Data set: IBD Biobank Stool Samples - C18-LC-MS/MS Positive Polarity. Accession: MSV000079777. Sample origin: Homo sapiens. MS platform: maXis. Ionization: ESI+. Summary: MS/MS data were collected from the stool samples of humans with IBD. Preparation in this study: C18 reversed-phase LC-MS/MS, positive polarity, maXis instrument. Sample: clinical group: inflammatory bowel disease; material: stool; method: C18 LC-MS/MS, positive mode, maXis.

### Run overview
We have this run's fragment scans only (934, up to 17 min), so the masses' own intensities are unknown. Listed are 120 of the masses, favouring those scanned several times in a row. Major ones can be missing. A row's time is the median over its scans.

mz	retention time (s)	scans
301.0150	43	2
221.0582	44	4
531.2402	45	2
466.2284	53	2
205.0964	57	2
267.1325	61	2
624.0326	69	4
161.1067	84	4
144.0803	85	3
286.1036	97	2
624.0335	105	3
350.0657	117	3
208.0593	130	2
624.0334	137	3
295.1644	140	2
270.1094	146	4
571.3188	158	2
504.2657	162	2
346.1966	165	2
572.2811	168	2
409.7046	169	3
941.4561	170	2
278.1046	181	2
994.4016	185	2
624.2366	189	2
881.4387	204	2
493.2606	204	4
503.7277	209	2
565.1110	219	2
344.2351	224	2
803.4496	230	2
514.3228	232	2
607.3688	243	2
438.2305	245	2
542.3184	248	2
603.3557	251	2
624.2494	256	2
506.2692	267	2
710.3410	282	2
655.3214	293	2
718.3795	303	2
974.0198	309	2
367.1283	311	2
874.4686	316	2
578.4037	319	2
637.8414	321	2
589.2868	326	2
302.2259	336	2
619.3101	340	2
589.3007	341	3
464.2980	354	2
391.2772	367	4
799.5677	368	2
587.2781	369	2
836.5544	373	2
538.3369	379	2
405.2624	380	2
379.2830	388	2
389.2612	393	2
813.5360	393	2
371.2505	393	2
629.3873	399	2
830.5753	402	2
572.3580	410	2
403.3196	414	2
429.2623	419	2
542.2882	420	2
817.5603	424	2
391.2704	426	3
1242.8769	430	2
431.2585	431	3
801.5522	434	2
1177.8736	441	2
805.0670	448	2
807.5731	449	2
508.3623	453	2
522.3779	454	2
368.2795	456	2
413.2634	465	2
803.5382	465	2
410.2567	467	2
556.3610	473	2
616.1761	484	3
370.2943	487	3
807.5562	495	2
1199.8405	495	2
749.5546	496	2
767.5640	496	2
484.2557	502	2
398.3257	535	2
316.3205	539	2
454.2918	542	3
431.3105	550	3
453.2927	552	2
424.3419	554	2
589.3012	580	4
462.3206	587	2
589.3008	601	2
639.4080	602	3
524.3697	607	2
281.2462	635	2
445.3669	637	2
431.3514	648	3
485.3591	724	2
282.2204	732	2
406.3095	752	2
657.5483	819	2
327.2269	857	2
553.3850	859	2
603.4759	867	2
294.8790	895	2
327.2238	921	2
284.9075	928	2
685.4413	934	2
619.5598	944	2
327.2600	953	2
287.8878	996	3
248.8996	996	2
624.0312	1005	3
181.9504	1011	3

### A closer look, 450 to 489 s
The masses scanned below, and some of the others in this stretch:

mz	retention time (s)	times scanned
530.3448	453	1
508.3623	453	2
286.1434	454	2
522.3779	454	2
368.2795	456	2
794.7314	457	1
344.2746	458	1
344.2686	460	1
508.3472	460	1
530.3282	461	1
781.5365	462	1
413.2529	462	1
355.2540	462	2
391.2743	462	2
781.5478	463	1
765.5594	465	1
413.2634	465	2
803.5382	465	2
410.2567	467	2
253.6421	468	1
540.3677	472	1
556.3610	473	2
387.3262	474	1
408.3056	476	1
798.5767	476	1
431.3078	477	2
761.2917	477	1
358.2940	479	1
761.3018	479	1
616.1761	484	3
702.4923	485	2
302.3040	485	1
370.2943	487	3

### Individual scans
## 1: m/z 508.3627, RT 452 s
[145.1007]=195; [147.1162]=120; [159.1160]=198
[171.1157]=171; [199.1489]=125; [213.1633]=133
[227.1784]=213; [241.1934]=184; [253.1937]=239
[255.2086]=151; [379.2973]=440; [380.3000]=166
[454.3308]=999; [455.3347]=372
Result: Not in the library, but it fragments like Anhydroscymnol (CC(CCC1OCC1CO)C1CCC2C3C(O)CC4CC(O)CCC4(C)C3CC(O)C12C) offset by +57.0215 = +C2H3NO. (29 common, 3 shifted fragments) Formula C29H49NO6, [M+H]+. The formula is firmer than the structure.
Peaks: 145.1007 C11H13+; 147.1162 C11H15+; 159.1160 C12H15+; 171.1157 C13H15+; 213.1633 C16H21+; 227.1784 C17H23+; 253.1937 C19H25+; 255.2086 C19H27+; 379.2973 C27H39O+; 454.3308 C29H44NO3+

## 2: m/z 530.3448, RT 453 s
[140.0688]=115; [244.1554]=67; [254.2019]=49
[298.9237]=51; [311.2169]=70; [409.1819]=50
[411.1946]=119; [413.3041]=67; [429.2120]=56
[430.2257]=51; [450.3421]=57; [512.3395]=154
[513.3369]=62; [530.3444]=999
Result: Elutes with scan 1, and together they fit one molecule, C29H49NO6, as [M+H]+ there and [M+Na]+ here. So this ion is probably C29H49NNaO6+.

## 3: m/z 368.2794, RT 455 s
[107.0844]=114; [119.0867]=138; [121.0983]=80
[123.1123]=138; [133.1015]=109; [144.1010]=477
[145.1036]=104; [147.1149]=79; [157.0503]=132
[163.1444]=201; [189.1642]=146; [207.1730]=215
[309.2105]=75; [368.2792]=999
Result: Ion formula C21H38NO4+; adduct and structure open. A better scan would help confirm this.

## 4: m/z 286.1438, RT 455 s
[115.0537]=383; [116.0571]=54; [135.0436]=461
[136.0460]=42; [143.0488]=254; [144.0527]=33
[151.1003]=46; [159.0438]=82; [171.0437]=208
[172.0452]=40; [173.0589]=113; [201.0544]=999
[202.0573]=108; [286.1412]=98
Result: [M+H]+ of C17H19NO3. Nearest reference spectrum Piperine, O=C(C=CC=Cc1ccc2c(c1)OCO2)N1CCCCC1; the fit is partial, so an isomer is as likely.
Peaks: 115.0537 C9H7+; 135.0436 C8H7O2+; 143.0488 C10H7O+; 159.0438 C10H7O2+; 171.0437 C11H7O2+; 173.0589 C11H9O2+; 201.0544 C12H9O3+; 286.1412 C17H20NO3+ (precursor)

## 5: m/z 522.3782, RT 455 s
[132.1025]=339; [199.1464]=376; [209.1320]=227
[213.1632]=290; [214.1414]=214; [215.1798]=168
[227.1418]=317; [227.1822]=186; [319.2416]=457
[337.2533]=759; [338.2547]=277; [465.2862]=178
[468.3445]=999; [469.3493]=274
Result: [M+H]+ of C30H51NO6: Leucocholic acid, CC(C)CC(NC(=O)CCC(C)C1CCC2C3C(O)CC4CC(O)CCC4(C)C3CC(O)C12C)C(=O)O, or an isomer much like it.

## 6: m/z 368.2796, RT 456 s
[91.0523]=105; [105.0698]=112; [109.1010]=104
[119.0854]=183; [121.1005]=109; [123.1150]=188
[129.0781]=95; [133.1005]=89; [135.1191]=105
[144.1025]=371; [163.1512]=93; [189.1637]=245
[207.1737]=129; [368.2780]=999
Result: Ion formula C21H38NO4+; adduct and structure open.

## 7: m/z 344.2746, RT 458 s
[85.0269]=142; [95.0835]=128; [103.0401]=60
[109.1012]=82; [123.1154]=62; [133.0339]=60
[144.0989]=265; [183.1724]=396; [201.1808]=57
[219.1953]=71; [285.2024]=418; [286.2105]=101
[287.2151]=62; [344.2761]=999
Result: Small ions: 109.1012 C8H13+.

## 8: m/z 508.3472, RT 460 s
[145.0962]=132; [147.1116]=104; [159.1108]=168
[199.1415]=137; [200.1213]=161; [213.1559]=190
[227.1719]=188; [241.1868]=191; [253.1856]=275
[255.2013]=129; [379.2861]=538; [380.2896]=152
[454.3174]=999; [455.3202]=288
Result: Small ions: 147.1116 C6H15N2O2+, 145.0962 C6H13N2O2+.

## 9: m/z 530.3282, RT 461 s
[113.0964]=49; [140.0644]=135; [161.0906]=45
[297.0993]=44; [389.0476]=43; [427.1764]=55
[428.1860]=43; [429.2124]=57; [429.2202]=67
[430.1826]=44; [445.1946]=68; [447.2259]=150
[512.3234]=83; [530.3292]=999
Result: Small ions: 161.0906 C6H13N2O3+, 113.0964 C7H13O+.

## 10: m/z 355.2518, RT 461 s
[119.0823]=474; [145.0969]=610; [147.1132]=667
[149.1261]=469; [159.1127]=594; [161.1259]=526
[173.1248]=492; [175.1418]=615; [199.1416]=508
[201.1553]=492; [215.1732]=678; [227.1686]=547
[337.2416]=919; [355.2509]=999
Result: Mass differences fit H2O to 337.2416.

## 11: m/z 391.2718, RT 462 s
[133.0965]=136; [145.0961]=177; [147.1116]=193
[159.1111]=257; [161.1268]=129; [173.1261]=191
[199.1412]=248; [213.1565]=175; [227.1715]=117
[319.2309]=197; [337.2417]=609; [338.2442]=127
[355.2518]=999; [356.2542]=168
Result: Small ions: 147.1116 C6H15N2O2+, 145.0961 C6H13N2O2+, 133.0965 C5H13N2O2+.

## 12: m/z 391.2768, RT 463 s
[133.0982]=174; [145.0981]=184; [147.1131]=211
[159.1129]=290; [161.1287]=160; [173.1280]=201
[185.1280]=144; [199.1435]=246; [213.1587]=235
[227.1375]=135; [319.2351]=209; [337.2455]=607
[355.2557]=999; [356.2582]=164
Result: Mass differences fit 2 H2O to 355.2557, 3 H2O to 337.2455.

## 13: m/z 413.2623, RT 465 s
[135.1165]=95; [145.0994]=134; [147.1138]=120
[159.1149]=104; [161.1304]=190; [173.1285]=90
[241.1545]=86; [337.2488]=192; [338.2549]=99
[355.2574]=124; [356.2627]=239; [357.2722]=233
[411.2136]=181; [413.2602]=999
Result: Small ions: 135.1165 C10H15+.

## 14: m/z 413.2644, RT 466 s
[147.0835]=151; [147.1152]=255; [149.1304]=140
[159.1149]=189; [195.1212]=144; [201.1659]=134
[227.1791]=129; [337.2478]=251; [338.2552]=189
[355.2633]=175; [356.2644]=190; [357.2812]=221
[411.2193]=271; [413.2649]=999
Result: Likely formula C24H38O4 ([M+Na]+, ion C24H38NaO4+).

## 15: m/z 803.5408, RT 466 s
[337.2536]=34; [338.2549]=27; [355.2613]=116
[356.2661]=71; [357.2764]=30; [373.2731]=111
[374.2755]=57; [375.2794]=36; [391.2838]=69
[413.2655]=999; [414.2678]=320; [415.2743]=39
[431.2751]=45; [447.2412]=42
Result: Comes out with scan 14, and the two masses fit one molecule, C24H38O4, as [M+Na]+ there and [2M+Na]+ here. The ion is then C48H76NaO8+.
Peaks: 373.2731 C24H37O3+; 391.2838 C24H39O4+

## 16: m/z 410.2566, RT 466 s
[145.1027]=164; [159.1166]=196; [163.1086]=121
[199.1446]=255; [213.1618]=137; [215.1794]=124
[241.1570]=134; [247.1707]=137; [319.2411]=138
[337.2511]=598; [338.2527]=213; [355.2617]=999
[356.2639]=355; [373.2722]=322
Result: Small ions: 159.1166 C12H15+.

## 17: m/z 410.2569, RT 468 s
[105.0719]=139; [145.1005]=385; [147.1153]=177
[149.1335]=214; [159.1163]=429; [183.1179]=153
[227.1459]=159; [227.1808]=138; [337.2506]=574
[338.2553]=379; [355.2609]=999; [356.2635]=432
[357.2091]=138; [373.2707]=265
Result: Small ions: 159.1163 C12H15+, 145.1005 C11H13+.

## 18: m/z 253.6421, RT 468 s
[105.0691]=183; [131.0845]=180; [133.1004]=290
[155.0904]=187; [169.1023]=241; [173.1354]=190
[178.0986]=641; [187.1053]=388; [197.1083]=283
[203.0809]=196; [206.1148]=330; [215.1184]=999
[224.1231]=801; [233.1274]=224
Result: Unknown.

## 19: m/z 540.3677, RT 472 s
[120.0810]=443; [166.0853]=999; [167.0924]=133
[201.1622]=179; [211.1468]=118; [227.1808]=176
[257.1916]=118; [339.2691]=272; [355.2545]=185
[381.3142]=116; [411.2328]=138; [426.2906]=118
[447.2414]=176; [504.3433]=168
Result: Likely formula C33H49NO5 ([M+H]+, ion C33H50NO5+). (p = 0.77). Likely class: Steroids and steroid derivatives.
Possible structures for C33H49NO5 [M+H]+ (probability): 0.16 Phenylalanine conjugated chenodeoxycholic acid, CC(CCC(=O)NC(Cc1ccccc1)C(=O)O)C1CCC2C3C(O)CC4CC(O)CCC4(C)C3CCC12C; 0.04 COC(=O)C(NC(=O)CCC(C)C1CCC2C3CCC4CC(O)CCC4(C)C3CC(O)C12C)c1ccccc1; 0.04 Phe-DCA, CC(CCC(=O)NC(Cc1ccccc1)C(=O)O)C1CCC2C3CCC4CC(O)CCC4(C)C3CC(O)C12C; 0.76 other
Peaks: 120.0810 C8H10N+; 166.0853 C9H12NO2+; 167.0924 C9H13NO2+•; 201.1622 C15H21+; 211.1468 C16H19+; 381.3142 C27H41O+; 426.2906 C31H38O+•; 504.3433 C33H46NO3+

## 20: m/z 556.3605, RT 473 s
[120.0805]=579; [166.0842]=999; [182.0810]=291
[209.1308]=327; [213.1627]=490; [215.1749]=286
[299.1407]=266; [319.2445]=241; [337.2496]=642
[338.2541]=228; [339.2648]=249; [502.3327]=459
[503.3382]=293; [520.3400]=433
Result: Ion formula C33H50NO6+; adduct and structure open. (p = 0.99).
Peaks: 120.0805 C8H10N+; 182.0810 C9H12NO3+; 209.1308 C16H17+; 213.1627 C16H21+; 299.1407 C22H19O+; 319.2445 C17H35O5+; 337.2496 C24H33O+; 339.2648 C24H35O+; 502.3327 C33H44NO3+; 503.3382 C33H45NO3+•; 520.3400 C33H46NO4+

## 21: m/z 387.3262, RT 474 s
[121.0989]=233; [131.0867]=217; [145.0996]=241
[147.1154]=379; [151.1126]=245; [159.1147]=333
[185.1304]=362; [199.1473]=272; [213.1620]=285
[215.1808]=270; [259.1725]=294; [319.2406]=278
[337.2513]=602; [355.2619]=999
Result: Small ions: 147.1154 C11H15+.

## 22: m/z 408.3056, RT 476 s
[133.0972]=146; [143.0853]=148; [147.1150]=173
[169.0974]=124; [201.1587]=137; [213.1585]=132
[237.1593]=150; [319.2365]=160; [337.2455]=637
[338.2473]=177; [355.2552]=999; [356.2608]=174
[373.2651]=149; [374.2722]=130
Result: Small ions: 143.0853 C11H11+.

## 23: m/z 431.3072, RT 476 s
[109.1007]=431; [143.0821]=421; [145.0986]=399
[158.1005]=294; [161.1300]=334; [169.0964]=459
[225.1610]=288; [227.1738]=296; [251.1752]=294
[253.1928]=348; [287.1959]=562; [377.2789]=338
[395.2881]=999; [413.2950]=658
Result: Mass differences fit H2O to 413.2950. Small ions: 109.1007 C8H13+.

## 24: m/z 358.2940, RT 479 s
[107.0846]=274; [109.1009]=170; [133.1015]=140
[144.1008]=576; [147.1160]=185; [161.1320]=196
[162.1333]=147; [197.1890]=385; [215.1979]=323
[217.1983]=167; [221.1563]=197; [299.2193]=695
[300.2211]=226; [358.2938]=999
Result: Ion formula C20H40NO4+; adduct and structure open.

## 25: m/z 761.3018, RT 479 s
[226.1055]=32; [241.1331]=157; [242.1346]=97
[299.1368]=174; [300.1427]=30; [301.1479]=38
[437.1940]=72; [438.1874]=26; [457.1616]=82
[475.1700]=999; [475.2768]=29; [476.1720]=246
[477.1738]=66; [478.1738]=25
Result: Likely formula C39H44N4O12 ([M+H]+, ion C39H45N4O12+). (p = 0.85). Likely class: Tetrapyrroles and derivatives.
Possible structures for C39H44N4O12 [M+H]+ (probability): 0.22 Bilirubin glucuronide, C=CC1=C(C)C(=Cc2[nH]c(Cc3[nH]c(C=C4NC(=O)C(C)=C4C=C)c(C)c3CCC(=O)O)c(CCC(=O)OC3OC(C(=O)O)C(O)C(O)C3O)c2C)NC1=O; 0.13 mono(glucosyluronic acid)bilirubin, C=CC1=C(C)C(=Cc2[nH]c(Cc3[nH]c(C=C4NC(=O)C(C)=C4C=C)c(C)c3CCC(=O)OC3OC(C(=O)O)C(O)C(O)C3O)c(CCC(=O)O)c2C)NC1=O; 0.12 C=CC1=C(C)C(=Cc2[nH]c(Cc3[nH]c(C=C4NC(=O)C(C)=C4C=C)c(C)c3CCC(=O)O)c(CCC(=O)OC3C(O)OC(C(=O)O)C(O)C3O)c2C)NC1=O; 0.04 C=CC1=C(C)C(=Cc2[nH]c(Cc3[nH]c(C=C4NC(=O)C(C)=C4C=C)c(C)c3CCC(=O)OC3C(O)C(O)OC(C(=O)O)C3O)c(CCC(=O)O)c2C)NC1=O; 0.03 C=CC1=C(C)C(=Cc2[nH]c(Cc3[nH]c(C=C4NC(=O)C(C)=C4C=C)c(C)c3CCC(=O)O)c(CCC(=O)OC3C(O)C(O)OC(C(=O)O)C3O)c2C)NC1=O; 0.46 other
Peaks: 241.1331 C15H17N2O+; 242.1346 C7H20N3O6+; 299.1368 C17H19N2O3+

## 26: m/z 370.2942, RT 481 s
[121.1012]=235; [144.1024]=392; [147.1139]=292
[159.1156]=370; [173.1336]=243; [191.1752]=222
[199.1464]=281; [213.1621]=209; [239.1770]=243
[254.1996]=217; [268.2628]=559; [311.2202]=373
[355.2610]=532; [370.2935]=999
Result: Best ion formula, uncertain: C21H40NO4+. Much of the strong signal is not assigned to this ion.

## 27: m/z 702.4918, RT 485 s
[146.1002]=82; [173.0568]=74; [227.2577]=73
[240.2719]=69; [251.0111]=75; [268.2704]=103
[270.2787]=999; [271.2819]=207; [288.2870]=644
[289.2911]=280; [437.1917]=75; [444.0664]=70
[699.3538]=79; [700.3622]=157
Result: Ranked ion formulas (unconfirmed): C41H68NO8+ 0.11.

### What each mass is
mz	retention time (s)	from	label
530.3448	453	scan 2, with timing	probably [M+Na]+ of the molecule that gives 508.3623 (C29H49NO6)
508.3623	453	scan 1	probably C29H49NO6 [M+H]+
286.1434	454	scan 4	tentatively Piperine or an isomer, C17H19NO3 [M+H]+
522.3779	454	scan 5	likely Leucocholic acid or an isomer, C30H51NO6 [M+H]+
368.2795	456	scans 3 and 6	probably C21H38NO4+
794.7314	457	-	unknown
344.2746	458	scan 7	unknown
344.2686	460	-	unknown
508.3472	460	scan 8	unknown
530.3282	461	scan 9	unknown
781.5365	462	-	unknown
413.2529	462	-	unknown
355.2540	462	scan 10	unknown
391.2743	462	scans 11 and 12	unknown
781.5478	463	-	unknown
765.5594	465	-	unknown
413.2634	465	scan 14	probably C24H38O4 [M+Na]+
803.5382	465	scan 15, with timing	probably [2M+Na]+ of the molecule that gives 413.2634 (C24H38O4)
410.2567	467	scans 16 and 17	unknown
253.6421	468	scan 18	unknown
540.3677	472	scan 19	probably C33H49NO5 [M+H]+
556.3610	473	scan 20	C33H50NO6+
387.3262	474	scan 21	unknown
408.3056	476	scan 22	unknown
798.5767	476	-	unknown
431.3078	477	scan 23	unknown
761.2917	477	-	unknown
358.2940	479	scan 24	probably C20H40NO4+
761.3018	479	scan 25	probably C39H44N4O12 [M+H]+
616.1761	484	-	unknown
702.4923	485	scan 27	unknown
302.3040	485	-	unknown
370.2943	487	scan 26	tentatively C21H40NO4+ (the spectrum may be mixed)

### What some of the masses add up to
- At 453 s, 2 masses probably come from one molecule, C29H49NO6: 508.3623 [M+H]+ and 530.3448 [M+Na]+.
- At 465 s, 2 masses probably come from one molecule, C24H38O4: 413.2634 [M+Na]+ and 803.5382 [2M+Na]+.